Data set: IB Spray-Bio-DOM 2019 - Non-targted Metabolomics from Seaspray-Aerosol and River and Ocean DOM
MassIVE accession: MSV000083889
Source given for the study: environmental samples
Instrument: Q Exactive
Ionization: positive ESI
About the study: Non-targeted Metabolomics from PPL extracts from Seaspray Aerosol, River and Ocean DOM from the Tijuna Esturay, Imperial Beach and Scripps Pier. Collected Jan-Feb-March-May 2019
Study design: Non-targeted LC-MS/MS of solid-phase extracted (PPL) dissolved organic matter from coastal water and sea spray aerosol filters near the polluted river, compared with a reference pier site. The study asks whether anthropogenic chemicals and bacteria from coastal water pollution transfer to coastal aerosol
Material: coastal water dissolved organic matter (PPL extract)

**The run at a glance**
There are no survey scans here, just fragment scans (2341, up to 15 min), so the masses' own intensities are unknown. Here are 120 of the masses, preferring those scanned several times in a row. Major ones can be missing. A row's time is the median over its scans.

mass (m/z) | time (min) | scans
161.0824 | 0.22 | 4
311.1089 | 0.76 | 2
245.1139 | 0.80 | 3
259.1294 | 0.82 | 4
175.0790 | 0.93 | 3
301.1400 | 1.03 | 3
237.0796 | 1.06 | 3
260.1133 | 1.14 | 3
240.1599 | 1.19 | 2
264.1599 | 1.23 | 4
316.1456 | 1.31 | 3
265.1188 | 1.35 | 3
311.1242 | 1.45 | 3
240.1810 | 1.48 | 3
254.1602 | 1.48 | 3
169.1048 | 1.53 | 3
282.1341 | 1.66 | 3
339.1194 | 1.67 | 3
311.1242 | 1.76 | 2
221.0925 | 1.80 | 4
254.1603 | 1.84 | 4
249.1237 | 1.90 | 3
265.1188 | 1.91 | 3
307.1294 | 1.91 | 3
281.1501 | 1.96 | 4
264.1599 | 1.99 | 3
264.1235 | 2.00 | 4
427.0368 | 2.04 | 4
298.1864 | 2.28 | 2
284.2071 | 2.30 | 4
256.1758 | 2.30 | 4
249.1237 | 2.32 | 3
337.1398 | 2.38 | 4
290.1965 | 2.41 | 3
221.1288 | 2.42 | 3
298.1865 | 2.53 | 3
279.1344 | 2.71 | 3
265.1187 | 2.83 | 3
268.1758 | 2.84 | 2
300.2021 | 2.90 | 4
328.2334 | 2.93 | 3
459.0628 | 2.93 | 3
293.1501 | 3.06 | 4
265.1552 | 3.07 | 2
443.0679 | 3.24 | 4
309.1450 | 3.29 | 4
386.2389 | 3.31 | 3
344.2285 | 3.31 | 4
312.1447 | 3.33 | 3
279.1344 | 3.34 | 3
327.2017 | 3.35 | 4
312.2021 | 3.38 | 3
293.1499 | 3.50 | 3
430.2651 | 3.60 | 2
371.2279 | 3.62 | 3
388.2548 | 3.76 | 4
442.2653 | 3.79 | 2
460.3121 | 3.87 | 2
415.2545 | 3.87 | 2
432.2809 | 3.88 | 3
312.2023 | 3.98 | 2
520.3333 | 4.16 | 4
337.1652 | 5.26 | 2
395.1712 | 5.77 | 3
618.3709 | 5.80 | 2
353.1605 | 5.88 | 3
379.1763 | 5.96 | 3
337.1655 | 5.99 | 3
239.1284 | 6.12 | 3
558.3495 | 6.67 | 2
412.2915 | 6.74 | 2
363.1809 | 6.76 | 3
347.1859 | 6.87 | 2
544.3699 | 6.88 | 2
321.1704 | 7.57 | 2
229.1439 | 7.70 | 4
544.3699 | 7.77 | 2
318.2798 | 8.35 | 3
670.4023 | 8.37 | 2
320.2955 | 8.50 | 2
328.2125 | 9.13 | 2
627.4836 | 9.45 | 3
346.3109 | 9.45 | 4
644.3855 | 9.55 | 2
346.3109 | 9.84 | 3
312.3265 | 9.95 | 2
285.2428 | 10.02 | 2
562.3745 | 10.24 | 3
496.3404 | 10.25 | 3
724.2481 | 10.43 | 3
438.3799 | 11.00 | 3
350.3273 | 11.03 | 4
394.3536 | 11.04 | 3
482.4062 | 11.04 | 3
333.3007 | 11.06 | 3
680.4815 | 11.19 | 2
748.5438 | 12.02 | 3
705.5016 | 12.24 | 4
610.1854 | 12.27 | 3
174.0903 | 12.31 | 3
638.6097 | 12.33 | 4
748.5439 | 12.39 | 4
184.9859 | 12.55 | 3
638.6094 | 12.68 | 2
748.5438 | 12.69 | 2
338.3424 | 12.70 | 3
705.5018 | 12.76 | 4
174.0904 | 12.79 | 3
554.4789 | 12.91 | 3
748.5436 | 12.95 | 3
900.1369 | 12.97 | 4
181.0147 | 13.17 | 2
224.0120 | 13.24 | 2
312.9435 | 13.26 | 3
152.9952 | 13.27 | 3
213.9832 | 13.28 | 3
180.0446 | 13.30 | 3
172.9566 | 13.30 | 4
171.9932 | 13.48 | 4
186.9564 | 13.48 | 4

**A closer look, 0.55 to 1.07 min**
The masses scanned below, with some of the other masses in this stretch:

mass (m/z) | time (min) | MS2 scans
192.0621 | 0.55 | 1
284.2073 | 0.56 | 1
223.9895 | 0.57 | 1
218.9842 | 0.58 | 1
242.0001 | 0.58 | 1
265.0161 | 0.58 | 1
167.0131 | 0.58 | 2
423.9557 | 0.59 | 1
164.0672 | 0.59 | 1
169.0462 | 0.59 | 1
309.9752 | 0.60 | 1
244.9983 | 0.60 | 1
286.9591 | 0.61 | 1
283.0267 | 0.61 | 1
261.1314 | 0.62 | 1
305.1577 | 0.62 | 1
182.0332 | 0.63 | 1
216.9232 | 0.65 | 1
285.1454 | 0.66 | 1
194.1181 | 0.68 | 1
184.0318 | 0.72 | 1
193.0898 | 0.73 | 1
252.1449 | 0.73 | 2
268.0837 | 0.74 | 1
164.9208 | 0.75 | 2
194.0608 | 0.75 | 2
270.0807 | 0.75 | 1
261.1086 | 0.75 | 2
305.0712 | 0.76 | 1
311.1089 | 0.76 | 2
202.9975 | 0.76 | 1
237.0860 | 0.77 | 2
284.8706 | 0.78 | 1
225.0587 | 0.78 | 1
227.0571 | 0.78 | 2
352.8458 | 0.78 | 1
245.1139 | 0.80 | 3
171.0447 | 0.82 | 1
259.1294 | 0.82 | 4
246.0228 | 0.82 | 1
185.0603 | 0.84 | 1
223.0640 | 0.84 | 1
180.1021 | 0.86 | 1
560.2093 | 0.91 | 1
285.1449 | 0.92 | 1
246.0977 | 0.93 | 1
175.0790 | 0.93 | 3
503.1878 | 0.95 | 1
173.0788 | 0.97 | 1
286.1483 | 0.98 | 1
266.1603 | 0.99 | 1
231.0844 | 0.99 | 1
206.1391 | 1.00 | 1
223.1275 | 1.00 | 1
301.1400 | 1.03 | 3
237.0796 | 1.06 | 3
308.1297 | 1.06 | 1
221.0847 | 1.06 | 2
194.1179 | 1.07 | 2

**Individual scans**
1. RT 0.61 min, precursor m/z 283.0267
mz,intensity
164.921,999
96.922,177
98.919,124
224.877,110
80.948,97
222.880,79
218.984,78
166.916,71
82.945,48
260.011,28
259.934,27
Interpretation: Reads as inorganic or metal-containing ion.

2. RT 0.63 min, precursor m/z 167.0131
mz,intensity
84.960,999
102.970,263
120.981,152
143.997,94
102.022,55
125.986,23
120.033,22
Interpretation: Reads as inorganic or metal-containing ion.

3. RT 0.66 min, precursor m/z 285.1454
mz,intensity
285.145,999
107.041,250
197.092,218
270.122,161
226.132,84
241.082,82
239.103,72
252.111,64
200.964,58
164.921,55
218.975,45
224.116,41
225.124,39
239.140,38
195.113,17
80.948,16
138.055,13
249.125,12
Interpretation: Likely formula C13H20N2O5 ([M+H]+, ion C13H21N2O5+). Class: Carboxylic acids and derivatives.
Assigned peaks:
- 138.055 C7H8NO2+ (loss of C6H13NO3)
- 195.113 C10H15N2O2+ (loss of C3H6O3)
- 197.092 C9H13N2O3+ (loss of C4H8O2)
- 224.116 C11H16N2O3+•
- 225.124 C11H17N2O3+ (loss of C2H4O2)
- 226.132 C11H18N2O3+•
- 239.103 C11H15N2O4+ (loss of C2H6O)
- 239.140 C12H19N2O3+ (loss of CH2O2)
- 241.082 C10H13N2O5+ (loss of C3H8)
- 252.111 C12H16N2O4+•
- 270.122 C12H18N2O5+•
- 285.145 precursor
Possible structures for C13H20N2O5 [M+H]+ (probability):
- Palythene, CC=CNC1=C(OC)C(=NCC(=O)O)CC(O)(CO)C1 0.19
- something else 0.81

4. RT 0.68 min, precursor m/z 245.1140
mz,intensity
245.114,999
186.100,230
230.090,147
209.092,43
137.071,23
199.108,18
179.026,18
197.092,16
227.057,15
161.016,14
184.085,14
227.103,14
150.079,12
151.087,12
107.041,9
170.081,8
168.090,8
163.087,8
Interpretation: Likely Palythine, COC1=C(NCC(=O)O)CC(O)(CO)CC1=N (C10H16N2O5, [M+H]+). Class: Carboxylic acids and derivatives.
Assigned peaks:
- 137.071 C7H9N2O+ (loss of C3H8O4)
- 151.087 C8H11N2O+ (loss of C2H6O4)
- 197.092 C9H13N2O3+ (loss of CH4O2)
- 199.108 C9H15N2O3+ (loss of CH2O2)
- 209.092 C10H13N2O3+ (loss of 2 H2O)
- 227.103 C10H15N2O4+ (loss of H2O)
- 230.090 C9H14N2O5+•
- 245.114 precursor
Possible structures for C10H16N2O5 [M+H]+ (probability):
- Palythine, COC1=C(NCC(=O)O)CC(O)(CO)CC1=N 0.79
- something else 0.21

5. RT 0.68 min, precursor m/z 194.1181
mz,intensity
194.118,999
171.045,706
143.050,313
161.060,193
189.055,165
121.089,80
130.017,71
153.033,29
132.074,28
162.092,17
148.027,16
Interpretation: The ion is C11H16NO2+. A better scan would help confirm this. Much of the strong signal is not assigned to this ion.

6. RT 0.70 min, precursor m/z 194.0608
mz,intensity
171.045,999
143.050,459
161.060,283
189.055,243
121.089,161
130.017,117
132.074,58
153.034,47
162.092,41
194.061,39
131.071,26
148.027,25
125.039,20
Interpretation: Likely calcium adduct ion: CaC7H12N3O+.

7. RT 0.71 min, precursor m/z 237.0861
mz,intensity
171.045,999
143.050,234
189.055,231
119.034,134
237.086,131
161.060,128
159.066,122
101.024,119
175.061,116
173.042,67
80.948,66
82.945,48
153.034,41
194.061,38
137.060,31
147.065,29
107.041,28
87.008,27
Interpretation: By mass alone: 159.066 C7H11O4+, 119.034 C4H7O4+, 101.024 C4H5O3+. No confident formula. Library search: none.

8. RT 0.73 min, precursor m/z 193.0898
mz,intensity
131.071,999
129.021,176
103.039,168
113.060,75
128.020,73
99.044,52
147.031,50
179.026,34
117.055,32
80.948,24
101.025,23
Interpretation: Likely formula C8H17O3S ([M]+, ion C8H17O3S+).
Assigned peaks:
- 99.044 C5H7O2+
- 103.039 C4H7O3+ (loss of C4H10S)
- 113.060 C6H9O2+
- 131.071 C6H11O3+ (loss of C2H6S)
Possible structures for C8H17O3S [M]+ (probability):
- COC(=O)CC(O)CC[S+](C)C (in silico) 0.14
- something else 0.86

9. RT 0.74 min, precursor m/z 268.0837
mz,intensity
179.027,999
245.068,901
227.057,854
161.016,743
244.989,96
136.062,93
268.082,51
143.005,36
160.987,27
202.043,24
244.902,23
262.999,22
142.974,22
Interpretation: Likely calcium adduct ion: CaC9H19NO4Na+.

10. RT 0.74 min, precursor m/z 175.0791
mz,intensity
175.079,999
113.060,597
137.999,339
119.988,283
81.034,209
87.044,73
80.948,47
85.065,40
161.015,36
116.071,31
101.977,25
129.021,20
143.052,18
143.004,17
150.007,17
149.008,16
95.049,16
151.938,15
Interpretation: Tentative composition C8H15O2S+. This ion alone may not settle the call.
Assigned peaks:
- 81.034 C5H5O+
- 85.065 C5H9O+ (loss of C3H6OS)
- 87.044 C4H7O2+ (loss of C4H8S)
- 113.060 C6H9O2+ (loss of C2H6S)
- 175.079 precursor

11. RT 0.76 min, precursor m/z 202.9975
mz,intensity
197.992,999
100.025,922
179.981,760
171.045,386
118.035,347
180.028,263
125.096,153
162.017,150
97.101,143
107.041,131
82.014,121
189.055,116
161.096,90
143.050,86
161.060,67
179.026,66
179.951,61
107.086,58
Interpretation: No confident formula. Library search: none.

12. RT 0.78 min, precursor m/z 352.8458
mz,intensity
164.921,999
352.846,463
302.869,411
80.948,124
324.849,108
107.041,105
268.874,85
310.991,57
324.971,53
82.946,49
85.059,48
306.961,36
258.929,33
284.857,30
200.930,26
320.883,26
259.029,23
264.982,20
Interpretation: Reads as inorganic or metal-containing ion.

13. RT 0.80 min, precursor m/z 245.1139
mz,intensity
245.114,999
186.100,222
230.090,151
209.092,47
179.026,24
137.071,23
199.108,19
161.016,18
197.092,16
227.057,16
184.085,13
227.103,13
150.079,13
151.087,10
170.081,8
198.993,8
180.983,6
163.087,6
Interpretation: Tentatively Palythine, COC1=C(N)CC(O)(CO)CC1=NCC(=O)O (C10H16N2O5, [M+H]+). Class: Carboxylic acids and derivatives.
Assigned peaks:
- 137.071 C7H9N2O+ (loss of C3H8O4)
- 151.087 C8H11N2O+ (loss of C2H6O4)
- 197.092 C9H13N2O3+ (loss of CH4O2)
- 199.108 C9H15N2O3+ (loss of CH2O2)
- 209.092 C10H13N2O3+ (loss of 2 H2O)
- 227.103 C10H15N2O4+ (loss of H2O)
- 230.090 C9H14N2O5+•
- 245.114 precursor
Possible structures for C10H16N2O5 [M+H]+ (probability):
- Palythine, COC1=C(N)CC(O)(CO)CC1=NCC(=O)O 0.56
- something else 0.44

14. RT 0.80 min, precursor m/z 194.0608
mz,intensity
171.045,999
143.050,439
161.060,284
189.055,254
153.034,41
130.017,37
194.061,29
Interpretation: Likely calcium adduct ion: CaC7H12N3O+.

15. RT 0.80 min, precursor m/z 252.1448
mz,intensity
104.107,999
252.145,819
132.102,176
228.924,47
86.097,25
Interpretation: Likely formula C10H22NO6 ([M]+, ion C10H22NO6+).
Assigned peaks:
- 104.107 C5H14NO+ (loss of C5H8O5)
- 132.102 C6H14NO2+ (loss of C4H8O4)
- 252.145 precursor
Possible structures for C10H22NO6 [M]+ (probability):
- C[N+](C)(C)CCOC(=O)C(O)C(O)C(O)CO (in silico) 0.20
- something else 0.80

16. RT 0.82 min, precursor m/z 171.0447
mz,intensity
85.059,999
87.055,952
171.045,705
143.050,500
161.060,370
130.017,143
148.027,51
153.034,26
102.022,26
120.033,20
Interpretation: Losses from the precursor: CO to 143.050. No confident formula. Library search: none.

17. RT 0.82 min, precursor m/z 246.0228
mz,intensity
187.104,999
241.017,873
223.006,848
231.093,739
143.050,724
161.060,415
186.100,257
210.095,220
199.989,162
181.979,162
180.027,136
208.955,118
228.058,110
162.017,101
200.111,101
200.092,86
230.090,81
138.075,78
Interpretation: No confident formula. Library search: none.

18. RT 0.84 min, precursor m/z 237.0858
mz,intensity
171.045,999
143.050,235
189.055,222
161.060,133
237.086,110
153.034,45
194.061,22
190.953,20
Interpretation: Likely calcium adduct ion: CaC11H19NS+.

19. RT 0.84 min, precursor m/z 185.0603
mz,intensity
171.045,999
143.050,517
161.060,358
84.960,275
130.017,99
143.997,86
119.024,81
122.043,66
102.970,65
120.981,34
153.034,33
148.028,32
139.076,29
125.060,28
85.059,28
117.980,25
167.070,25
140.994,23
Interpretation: Losses from the precursor: C2H2O to 143.050. Tentative formulas, best first: C12H9O2+, score 0.84. Assuming C12H9O2+: fragment formulas: 171.045 C11H7O2+, 143.050 C10H7O+. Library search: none.

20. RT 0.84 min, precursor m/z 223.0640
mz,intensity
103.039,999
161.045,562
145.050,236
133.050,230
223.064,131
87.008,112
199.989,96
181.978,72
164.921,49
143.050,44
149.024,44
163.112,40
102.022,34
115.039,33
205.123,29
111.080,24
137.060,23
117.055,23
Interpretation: By mass alone: 161.045 C6H9O5+, 145.050 C6H9O4+, 133.050 C5H9O4+, 103.039 C4H7O3+, 87.008 C3H3O3+. No confident formula. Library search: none.

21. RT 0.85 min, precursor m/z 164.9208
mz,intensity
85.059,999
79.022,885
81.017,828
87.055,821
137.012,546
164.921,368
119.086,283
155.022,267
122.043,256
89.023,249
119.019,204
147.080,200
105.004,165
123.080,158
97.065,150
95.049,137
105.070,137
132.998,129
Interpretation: No confident formula. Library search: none.

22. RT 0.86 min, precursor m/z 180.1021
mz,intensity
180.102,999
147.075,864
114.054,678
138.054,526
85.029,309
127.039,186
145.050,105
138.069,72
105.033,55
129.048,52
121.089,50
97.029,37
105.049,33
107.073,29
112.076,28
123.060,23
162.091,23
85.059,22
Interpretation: By mass alone: 85.029 C4H5O2+. No confident formula. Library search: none.

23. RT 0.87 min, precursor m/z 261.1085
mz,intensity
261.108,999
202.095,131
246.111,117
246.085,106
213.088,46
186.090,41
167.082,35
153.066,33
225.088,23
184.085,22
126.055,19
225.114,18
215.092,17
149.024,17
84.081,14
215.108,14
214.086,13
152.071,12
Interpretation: Likely formula C10H16N2O6 ([M+H]+, ion C10H17N2O6+). Class: Carboxylic acids and derivatives.
Assigned peaks:
- 84.081 C5H10N+ (loss of C5H7NO6)
- 126.055 C6H8NO2+ (loss of C4H9NO4)
- 149.024 C8H5O3+
- 152.071 C8H10NO2+ (loss of C2H7NO4)
- 153.066 C7H9N2O2+ (loss of C3H8O4)
- 167.082 C8H11N2O2+ (loss of C2H6O4)
- 184.085 C8H12N2O3+•
- 213.088 C9H13N2O4+ (loss of CH4O2)
- 225.088 C10H13N2O4+ (loss of 2 H2O)
- 246.085 C9H14N2O6+•
- 261.108 precursor

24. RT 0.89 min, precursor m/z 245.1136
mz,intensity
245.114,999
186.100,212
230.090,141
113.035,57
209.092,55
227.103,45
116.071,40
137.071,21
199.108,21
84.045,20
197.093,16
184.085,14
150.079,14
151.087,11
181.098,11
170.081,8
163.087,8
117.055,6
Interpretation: Likely Palythine, COC1=C(NCC(=O)O)CC(O)(CO)CC1=N (C10H16N2O5, [M+H]+). Class: Carboxylic acids and derivatives.
Assigned peaks:
- 84.045 C4H6NO+ (loss of C6H11NO4)
- 113.035 C4H5N2O2+ (loss of C6H12O3)
- 116.071 C5H10NO2+ (loss of C5H7NO3)
- 137.071 C7H9N2O+ (loss of C3H8O4)
- 151.087 C8H11N2O+ (loss of C2H6O4)
- 181.098 C9H13N2O2+ (loss of CH2O2 + H2O)
- 197.093 C9H13N2O3+ (loss of CH4O2)
- 199.108 C9H15N2O3+ (loss of CH2O2)
- 209.092 C10H13N2O3+ (loss of 2 H2O)
- 227.103 C10H15N2O4+ (loss of H2O)
- 230.090 C9H14N2O5+•
- 245.114 precursor
Possible structures for C10H16N2O5 [M+H]+ (probability):
- Palythine, COC1=C(NCC(=O)O)CC(O)(CO)CC1=N 0.78
- something else 0.22

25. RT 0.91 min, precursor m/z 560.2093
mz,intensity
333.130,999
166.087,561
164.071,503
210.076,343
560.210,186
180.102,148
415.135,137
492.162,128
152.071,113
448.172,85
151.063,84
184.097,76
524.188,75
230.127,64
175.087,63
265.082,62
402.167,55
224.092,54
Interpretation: By mass alone: 152.071 C8H10NO2+. Tentative formulas, best first: C23H34N3O13+, score 0.45. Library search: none.

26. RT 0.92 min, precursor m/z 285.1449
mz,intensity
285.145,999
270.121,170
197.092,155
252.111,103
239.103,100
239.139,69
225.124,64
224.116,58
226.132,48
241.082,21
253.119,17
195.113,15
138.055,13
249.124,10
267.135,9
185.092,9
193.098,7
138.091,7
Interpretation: Likely Palythene, CC=CNC1=C(OC)C(=NCC(=O)O)CC(O)(CO)C1 (C13H20N2O5, [M+H]+). Class: Carboxylic acids and derivatives.
Assigned peaks:
- 138.055 C7H8NO2+ (loss of C6H13NO3)
- 185.092 C8H13N2O3+ (loss of C5H8O2)
- 193.098 C10H13N2O2+ (loss of C3H8O3)
- 195.113 C10H15N2O2+ (loss of C3H6O3)
- 197.092 C9H13N2O3+ (loss of C4H8O2)
- 224.116 C11H16N2O3+•
- 225.124 C11H17N2O3+ from *N=C1CC(O)(CO)CC(NC=CC)=C1OC
- 226.132 C11H18N2O3+•
- 239.103 C11H15N2O4+ (loss of C2H6O)
- 239.139 C12H19N2O3+ (loss of CH2O2)
- 241.082 C10H13N2O5+ (loss of C3H8)
- 249.124 C13H17N2O3+ (loss of 2 H2O)
- 252.111 C12H16N2O4+•
- 253.119 C12H17N2O4+ (loss of CH4O)
- 267.135 C13H19N2O4+ (loss of H2O)
- 270.121 C12H18N2O5+•
- 285.145 precursor
Possible structures for C13H20N2O5 [M+H]+ (probability):
- Palythene, CC=CNC1=C(OC)C(=NCC(=O)O)CC(O)(CO)C1 0.76
- something else 0.24

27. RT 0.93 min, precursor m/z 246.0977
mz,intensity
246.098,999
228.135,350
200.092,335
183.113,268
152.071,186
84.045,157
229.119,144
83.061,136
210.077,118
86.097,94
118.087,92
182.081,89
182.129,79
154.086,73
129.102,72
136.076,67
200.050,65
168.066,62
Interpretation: The ion is C10H16NO6+. Class: Carboxylic acids and derivatives.
Assigned peaks:
- 84.045 C4H6NO+ (loss of C6H10O5)
- 86.097 C5H12N+ (loss of C5H4O6)
- 118.087 C5H12NO2+ (loss of C5H4O4)
- 136.076 C8H10NO+ (loss of C2H6O5)
- 152.071 C8H10NO2+ (loss of C2H6O4)
- 154.086 C8H12NO2+ (loss of C2H4O4)
- 168.066 C8H10NO3+ (loss of C2H6O3)
- 182.081 C9H12NO3+ (loss of CH2O2 + H2O)
- 200.092 C9H14NO4+ (loss of CH2O2)
- 210.077 C10H12NO4+ (loss of 2 H2O)
- 246.098 precursor

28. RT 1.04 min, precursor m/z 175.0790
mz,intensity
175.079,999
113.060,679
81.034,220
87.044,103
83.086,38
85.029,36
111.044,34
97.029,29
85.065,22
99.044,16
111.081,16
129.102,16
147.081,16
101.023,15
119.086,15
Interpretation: Tentative composition C8H15O2S+.
Assigned peaks:
- 81.034 C5H5O+
- 83.086 C6H11+ (loss of C2H4O2S)
- 85.029 C4H5O2+ (loss of C4H10S)
- 87.044 C4H7O2+ (loss of C4H8S)
- 97.029 C5H5O2+
- 111.044 C6H7O2+
- 113.060 C6H9O2+ (loss of C2H6S)
- 175.079 precursor

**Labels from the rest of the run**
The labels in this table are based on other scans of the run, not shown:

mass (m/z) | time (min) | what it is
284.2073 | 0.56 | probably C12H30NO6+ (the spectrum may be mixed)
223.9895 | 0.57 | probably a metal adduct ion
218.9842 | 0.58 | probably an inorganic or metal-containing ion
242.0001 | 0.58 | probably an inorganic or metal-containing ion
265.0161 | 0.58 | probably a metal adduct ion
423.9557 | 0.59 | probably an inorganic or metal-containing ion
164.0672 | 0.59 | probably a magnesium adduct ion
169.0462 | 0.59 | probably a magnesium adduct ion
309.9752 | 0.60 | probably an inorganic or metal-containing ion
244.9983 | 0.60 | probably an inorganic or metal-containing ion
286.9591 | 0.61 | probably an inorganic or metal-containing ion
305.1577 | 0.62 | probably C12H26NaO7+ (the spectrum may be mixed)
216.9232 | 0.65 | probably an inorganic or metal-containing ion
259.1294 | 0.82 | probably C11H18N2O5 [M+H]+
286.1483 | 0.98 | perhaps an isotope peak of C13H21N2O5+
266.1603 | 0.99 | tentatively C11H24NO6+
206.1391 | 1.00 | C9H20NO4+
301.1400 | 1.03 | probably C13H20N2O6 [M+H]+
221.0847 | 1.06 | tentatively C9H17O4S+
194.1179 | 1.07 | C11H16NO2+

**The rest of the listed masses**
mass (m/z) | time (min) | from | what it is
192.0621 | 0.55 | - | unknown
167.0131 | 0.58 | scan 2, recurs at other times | probably an inorganic or metal-containing ion (perhaps background, or a peak's tail)
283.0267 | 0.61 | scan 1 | probably an inorganic or metal-containing ion
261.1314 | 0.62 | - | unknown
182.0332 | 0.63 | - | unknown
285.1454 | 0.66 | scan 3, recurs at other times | probably C13H20N2O5 [M+H]+ (perhaps background, or a peak's tail)
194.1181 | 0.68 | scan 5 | probably C11H16NO2+ (the spectrum may be mixed)
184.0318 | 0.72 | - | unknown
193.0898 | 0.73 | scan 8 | probably C8H17O3S [M]+
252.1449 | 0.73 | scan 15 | probably C10H22NO6 [M]+
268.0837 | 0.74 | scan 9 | probably a calcium adduct ion
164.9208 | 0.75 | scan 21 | unknown
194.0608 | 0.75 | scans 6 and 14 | probably a calcium adduct ion
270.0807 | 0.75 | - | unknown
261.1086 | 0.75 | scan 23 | probably C10H16N2O6 [M+H]+
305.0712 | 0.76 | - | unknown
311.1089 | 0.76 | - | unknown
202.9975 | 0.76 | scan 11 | unknown
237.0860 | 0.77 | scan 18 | probably a calcium adduct ion
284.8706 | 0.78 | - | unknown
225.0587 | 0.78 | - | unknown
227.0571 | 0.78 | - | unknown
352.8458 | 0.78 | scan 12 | probably an inorganic or metal-containing ion
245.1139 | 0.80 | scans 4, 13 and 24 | likely Palythine, C10H16N2O5 [M+H]+
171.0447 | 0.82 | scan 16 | unknown
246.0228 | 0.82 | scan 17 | unknown
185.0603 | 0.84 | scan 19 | unknown
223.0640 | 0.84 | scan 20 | unknown
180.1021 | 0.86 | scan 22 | unknown
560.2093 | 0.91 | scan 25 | unknown
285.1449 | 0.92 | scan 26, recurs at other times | likely Palythene, C13H20N2O5 [M+H]+ (perhaps background, or a peak's tail)
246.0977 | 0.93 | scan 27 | C10H16NO6+
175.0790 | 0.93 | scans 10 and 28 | tentatively C8H15O2S+
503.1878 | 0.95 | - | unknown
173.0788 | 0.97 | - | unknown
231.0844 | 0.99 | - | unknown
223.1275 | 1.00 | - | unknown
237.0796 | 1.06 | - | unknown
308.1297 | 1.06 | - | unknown